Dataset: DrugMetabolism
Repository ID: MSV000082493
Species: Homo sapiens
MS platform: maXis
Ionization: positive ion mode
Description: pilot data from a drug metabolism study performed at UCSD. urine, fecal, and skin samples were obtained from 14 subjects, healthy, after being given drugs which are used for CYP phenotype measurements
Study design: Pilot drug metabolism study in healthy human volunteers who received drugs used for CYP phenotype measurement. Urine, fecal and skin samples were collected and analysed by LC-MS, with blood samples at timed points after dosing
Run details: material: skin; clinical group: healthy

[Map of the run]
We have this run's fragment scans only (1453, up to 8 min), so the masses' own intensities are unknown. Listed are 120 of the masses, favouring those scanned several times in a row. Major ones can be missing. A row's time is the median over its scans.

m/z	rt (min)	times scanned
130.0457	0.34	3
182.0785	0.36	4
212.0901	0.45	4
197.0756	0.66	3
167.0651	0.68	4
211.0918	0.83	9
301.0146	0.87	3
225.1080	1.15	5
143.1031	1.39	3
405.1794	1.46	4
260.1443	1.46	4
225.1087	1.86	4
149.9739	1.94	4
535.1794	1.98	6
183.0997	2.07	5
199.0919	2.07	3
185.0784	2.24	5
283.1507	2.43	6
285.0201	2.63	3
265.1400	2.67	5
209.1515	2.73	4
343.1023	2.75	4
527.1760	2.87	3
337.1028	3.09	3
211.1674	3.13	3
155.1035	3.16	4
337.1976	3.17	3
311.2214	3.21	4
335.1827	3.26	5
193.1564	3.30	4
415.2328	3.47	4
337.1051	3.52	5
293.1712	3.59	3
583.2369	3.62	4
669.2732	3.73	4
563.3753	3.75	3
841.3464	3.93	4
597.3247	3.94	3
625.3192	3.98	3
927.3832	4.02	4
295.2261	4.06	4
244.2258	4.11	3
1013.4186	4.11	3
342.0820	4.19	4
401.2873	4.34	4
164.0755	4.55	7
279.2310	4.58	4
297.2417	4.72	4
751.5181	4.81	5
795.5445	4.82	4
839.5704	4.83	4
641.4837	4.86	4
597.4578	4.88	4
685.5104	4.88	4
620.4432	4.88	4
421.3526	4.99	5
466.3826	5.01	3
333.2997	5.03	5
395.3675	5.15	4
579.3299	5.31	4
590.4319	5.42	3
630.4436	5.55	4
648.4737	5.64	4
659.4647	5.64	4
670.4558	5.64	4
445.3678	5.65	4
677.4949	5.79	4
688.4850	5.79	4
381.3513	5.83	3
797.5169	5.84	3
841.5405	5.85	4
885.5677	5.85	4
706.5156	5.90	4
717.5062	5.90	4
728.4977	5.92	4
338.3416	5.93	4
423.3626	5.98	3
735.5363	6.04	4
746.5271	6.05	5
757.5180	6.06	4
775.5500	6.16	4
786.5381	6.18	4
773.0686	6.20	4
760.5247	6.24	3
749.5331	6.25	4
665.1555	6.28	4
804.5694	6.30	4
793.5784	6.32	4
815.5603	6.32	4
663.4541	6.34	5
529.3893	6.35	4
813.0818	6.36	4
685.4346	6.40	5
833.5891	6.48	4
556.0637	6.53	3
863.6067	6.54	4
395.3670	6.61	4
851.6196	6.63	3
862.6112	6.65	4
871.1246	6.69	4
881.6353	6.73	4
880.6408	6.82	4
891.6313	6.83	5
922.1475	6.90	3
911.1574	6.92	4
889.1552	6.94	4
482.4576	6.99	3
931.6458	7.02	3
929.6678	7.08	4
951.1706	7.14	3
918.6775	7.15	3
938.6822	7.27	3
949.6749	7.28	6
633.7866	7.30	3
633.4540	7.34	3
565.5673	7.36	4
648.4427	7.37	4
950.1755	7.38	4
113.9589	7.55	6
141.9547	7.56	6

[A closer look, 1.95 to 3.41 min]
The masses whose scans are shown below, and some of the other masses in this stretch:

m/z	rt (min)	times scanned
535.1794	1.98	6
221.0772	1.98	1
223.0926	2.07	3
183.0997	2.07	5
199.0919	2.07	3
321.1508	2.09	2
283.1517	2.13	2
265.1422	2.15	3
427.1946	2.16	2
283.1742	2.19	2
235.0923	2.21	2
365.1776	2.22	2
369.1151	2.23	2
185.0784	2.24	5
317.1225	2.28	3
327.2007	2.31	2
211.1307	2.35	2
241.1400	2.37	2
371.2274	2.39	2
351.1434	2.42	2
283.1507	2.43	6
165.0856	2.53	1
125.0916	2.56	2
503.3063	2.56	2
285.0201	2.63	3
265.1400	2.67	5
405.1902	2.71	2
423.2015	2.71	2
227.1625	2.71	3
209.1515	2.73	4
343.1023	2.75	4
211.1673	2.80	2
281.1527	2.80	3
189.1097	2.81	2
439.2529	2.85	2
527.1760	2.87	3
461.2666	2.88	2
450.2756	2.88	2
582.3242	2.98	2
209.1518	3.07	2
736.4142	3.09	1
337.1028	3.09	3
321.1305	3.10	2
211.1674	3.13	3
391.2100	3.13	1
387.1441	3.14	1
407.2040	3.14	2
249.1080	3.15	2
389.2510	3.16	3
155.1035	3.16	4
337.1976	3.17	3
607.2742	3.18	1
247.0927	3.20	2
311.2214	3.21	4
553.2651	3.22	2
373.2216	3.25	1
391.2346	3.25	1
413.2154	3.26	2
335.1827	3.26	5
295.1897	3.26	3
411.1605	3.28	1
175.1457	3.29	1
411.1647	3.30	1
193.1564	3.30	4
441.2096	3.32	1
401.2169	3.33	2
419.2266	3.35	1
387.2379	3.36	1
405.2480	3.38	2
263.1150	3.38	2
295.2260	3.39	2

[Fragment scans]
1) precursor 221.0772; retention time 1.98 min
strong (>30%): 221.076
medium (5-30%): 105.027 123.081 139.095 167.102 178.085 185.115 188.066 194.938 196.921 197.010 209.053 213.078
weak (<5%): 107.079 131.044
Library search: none. Formula: undetermined. Fragments with one fitting formula: 123.081 C8H11O+, 107.079 C3H11N2O2+.

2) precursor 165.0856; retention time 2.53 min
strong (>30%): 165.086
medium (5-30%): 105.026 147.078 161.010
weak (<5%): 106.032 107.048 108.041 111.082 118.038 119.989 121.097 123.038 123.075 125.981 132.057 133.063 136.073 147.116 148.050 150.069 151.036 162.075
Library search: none. Formula: undetermined. Precursor loses C2H2O to 123.075, C3H6 to 123.038.

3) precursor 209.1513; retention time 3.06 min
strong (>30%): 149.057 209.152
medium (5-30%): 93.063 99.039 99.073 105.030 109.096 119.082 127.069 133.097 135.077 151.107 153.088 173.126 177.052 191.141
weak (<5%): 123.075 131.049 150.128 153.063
Best ion formula, uncertain: C13H21O2+. A better scan would help confirm this. Much of the strong signal is not assigned to this ion.

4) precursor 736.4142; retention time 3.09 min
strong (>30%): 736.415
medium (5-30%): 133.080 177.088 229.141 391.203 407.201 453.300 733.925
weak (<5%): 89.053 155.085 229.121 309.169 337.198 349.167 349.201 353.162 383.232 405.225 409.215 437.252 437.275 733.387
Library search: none. Formula: undetermined. Fragments with one fitting formula: 155.085 C12H11+.

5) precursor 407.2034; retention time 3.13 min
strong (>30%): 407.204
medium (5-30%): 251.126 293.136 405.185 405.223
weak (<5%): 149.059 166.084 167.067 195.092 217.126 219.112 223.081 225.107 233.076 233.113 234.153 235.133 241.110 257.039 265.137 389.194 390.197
Best ion formula, uncertain: C22H31O7+. A better scan would help confirm this.

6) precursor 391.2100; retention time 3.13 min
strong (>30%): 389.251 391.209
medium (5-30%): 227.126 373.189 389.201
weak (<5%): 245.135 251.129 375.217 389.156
Best ion formula, uncertain: C20H32NaO6+. A better scan would help confirm this.

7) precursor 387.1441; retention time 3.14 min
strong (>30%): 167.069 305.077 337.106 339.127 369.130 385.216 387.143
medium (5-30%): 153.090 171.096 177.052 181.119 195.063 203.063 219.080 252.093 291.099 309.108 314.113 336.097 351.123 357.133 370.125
Best ion formula, uncertain: C21H23O7+. (p = 0.83).
Ranked candidates for C21H22O7 [M+H]+: COc1cc(C2Oc3c(OC)cc(C=CC=O)cc3C2CO)cc(OC)c1O: 0.14; none of these: 0.86
Peaks: 153.090 = C9H13O2+; 167.069 = C9H11O3+; 177.052 = C10H9O3+; 195.063 = C10H11O4+ (C11H12O3 lost); 219.080 = C16H11O+ (C5H12O6 lost); 291.099 = C19H15O3+; 305.077 = C19H13O4+; 309.108 = C19H17O4+ (C2H6O3 lost); 337.106 = C20H17O5+; 351.123 = C21H19O5+ (2 H2O lost); 357.133 = C20H21O6+ (CH2O lost); 369.130 = C21H21O6+ (H2O lost); 387.143 = precursor

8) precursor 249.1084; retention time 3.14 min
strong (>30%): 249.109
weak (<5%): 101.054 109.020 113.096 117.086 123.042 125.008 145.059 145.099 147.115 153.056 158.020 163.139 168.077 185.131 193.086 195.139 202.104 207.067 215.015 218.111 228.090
Best ion formula, uncertain: C12H18NaO4+. This ion alone may not settle the call.

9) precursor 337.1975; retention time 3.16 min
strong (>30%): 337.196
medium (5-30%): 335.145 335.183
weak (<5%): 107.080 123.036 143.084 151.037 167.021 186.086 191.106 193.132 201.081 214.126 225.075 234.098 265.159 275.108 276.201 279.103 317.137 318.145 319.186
Best ion formula, uncertain: C17H30NaO5+. This spectrum alone may not be enough to confirm it.

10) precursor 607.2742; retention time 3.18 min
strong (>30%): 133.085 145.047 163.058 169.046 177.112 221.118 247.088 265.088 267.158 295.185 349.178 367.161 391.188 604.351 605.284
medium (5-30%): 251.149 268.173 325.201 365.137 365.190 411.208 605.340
Composition C31H43O12+; not identified further. A better scan would help confirm this.

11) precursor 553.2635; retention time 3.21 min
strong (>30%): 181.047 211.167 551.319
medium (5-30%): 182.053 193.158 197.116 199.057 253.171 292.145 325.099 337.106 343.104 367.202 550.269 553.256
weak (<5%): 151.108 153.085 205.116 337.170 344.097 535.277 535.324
Best ion formula, uncertain: C28H41O11+. A better scan would help confirm this. (p = 0.78).
Peaks: 181.047 = C9H9O4+; 193.158 = C13H21O+; 197.116 = C11H17O3+; 211.167 = C13H23O2+; 343.104 = C15H19O9+; 553.256 = precursor

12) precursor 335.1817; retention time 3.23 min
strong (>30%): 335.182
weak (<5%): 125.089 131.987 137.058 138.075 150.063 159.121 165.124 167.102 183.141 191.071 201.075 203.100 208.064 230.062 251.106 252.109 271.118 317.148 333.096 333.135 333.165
Best ion formula, uncertain: C17H28NaO5+. This ion alone may not settle the call.

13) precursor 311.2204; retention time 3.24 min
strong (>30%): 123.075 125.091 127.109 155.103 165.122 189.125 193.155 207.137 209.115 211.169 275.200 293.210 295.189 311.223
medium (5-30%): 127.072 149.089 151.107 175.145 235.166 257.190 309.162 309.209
Best ion formula, uncertain: C18H31O4+. Much of the strong signal is not assigned to this ion.

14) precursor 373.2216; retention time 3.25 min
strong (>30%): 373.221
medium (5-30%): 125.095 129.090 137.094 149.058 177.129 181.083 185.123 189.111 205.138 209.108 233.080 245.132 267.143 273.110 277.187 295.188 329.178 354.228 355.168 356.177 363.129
Best ion formula, uncertain: C19H33O7+. This ion alone may not settle the call.

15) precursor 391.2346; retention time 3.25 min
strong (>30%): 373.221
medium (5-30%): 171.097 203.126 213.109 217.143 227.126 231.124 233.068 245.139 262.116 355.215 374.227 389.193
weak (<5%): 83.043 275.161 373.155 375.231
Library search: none. Formula candidates: C20H31N4O4+ 0.21. Precursor loses H2O to 373.221.

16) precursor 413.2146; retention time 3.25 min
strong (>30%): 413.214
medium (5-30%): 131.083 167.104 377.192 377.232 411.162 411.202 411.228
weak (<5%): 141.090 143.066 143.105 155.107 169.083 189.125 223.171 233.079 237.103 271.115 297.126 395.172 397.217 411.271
Composition C19H34NaO8+; not identified further. This ion alone may not settle the call.

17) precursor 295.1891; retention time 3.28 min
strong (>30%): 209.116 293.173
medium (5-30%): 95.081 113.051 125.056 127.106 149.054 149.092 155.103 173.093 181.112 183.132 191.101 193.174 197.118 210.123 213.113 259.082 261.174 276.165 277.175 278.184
Composition C17H27O4+; not identified further. A better scan would help confirm this.

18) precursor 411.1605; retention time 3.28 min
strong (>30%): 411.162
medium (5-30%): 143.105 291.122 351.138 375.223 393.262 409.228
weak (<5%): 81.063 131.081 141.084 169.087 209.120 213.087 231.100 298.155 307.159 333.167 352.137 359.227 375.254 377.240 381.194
Best ion formula, uncertain: C18H28NaO9+. A better scan would help confirm this.

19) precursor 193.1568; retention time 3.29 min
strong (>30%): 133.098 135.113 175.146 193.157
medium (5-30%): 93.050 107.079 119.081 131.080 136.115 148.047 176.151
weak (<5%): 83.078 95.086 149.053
Composition C13H21O+; not identified further. Much of the strong signal is not assigned to this ion.

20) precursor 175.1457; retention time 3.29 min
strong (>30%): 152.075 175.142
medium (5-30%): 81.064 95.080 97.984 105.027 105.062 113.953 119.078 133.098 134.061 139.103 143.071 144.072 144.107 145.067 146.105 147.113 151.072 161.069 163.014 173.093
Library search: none. Formula: undetermined. Precursor loses C2H4 to 147.113, C3H6 to 133.098.

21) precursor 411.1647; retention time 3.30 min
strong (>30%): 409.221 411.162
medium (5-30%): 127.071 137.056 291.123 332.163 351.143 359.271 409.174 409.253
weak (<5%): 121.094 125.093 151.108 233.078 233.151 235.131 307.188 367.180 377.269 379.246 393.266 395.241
Best ion formula, uncertain: C18H28NaO9+. A better scan would help confirm this.

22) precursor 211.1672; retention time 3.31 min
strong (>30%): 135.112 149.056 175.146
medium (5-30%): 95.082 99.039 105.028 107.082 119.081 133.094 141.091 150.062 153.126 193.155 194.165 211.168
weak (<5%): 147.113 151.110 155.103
Composition C13H23O2+; not identified further. A better scan would help confirm this. Much of the strong signal is not assigned to this ion.

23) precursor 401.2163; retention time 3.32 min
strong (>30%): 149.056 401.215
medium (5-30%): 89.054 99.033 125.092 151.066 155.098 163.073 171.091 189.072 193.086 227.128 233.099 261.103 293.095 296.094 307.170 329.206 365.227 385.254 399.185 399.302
Best ion formula, uncertain: C20H33O8+. This ion alone may not settle the call. Much of the strong signal is not assigned to this ion.

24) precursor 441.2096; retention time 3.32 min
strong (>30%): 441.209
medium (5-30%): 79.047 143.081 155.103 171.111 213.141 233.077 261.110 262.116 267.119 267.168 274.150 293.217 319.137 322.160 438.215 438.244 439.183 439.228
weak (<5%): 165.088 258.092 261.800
Composition C20H34NaO9+; not identified further. A better scan would help confirm this.

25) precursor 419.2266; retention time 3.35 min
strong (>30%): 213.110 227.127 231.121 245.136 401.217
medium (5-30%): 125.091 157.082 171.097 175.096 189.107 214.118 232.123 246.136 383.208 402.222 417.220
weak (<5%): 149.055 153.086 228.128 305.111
Best ion formula, uncertain: C20H35O9+.
Peaks: 175.096 = C8H15O4+; 213.110 = C11H17O4+; 227.127 = C12H19O4+ (C8H16O5 lost); 231.121 = C11H19O5+ (C9H16O4 lost); 245.136 = C12H21O5+ (C8H14O4 lost); 383.208 = C20H31O7+ (2 H2O lost); 401.217 = C20H33O8+ (H2O lost)

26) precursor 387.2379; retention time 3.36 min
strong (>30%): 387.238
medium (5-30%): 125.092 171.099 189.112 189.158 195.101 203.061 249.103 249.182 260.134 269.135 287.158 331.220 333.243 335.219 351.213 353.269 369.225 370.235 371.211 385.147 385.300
Composition C20H35O7+; not identified further. This ion alone may not settle the call.

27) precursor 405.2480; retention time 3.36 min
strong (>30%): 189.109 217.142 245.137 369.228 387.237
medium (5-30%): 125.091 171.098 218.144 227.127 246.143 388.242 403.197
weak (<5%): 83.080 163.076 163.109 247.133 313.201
Best ion formula, uncertain: C20H37O8+.
Peaks: 163.076 = C10H11O2+; 217.142 = C11H21O4+ (C9H16O4 lost); 227.127 = C12H19O4+ (C8H18O4 lost); 245.137 = C12H21O5+ (C8H16O3 lost); 313.201 = C17H29O5+ (C3H8O3 lost); 369.228 = C20H33O6+ (2 H2O lost); 387.237 = C20H35O7+ (H2O lost)

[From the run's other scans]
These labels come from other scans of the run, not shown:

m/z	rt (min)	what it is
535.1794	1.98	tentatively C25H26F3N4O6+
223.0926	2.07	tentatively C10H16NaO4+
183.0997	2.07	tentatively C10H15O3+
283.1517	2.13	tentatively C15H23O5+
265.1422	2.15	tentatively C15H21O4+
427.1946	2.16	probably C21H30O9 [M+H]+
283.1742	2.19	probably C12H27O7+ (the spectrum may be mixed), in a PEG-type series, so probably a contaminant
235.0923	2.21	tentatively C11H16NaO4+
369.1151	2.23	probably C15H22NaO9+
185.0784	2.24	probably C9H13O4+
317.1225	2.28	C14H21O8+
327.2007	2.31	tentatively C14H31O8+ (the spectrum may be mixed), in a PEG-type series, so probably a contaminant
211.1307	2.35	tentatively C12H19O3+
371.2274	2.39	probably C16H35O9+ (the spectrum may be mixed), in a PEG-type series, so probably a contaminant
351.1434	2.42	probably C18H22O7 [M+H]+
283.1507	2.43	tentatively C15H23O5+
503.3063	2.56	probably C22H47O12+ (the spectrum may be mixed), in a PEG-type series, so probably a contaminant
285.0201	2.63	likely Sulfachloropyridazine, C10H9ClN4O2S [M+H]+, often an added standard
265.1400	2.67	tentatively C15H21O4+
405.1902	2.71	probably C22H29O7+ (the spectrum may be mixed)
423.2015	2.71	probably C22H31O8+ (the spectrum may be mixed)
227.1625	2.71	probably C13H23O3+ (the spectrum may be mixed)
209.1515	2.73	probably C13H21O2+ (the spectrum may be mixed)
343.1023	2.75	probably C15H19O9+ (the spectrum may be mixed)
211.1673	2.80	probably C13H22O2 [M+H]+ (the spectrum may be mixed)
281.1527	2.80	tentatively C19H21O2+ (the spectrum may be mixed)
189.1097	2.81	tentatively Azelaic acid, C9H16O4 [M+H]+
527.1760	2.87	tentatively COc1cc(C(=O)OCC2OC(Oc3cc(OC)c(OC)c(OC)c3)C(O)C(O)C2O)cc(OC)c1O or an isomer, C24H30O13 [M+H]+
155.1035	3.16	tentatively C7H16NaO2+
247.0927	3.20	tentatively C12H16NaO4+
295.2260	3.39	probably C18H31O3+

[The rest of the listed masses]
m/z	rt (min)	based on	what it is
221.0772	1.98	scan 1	unknown
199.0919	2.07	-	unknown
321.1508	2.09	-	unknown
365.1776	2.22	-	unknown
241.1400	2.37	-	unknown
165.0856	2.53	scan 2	unknown
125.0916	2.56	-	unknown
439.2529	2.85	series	probably a PEG-type polymer or detergent, in a series 44.026 Da apart in neutral mass
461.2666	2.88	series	probably a PEG-type polymer or detergent, in a series 44.026 Da apart in neutral mass
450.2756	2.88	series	probably a PEG-type polymer or detergent, in a series 44.026 Da apart in neutral mass
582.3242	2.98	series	probably a PEG-type polymer or detergent, in a series 44.026 Da apart in neutral mass
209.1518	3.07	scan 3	tentatively C13H21O2+ (the spectrum may be mixed)
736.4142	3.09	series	probably a PEG-type polymer or detergent, in a series 44.026 Da apart in neutral mass
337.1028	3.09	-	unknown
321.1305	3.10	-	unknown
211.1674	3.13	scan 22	probably C13H23O2+ (the spectrum may be mixed)
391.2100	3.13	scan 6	tentatively C20H32NaO6+
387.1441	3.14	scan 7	tentatively C21H23O7+
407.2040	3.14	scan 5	tentatively C22H31O7+
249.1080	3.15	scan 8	tentatively C12H18NaO4+
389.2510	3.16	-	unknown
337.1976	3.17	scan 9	tentatively C17H30NaO5+
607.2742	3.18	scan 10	probably C31H43O12+
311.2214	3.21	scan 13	tentatively C18H31O4+ (the spectrum may be mixed)
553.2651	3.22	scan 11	tentatively C28H41O11+
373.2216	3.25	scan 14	tentatively C19H33O7+
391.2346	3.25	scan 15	unknown
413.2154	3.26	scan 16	probably C19H34NaO8+
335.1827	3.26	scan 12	tentatively C17H28NaO5+
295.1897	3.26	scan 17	probably C17H27O4+
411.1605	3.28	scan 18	tentatively C18H28NaO9+
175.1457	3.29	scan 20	unknown
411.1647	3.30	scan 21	tentatively C18H28NaO9+
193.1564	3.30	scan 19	probably C13H21O+ (the spectrum may be mixed)
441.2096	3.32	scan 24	probably C20H34NaO9+
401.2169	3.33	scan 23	tentatively C20H33O8+ (the spectrum may be mixed)
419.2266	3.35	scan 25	tentatively C20H35O9+
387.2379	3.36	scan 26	probably C20H35O7+
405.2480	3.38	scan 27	tentatively C20H37O8+
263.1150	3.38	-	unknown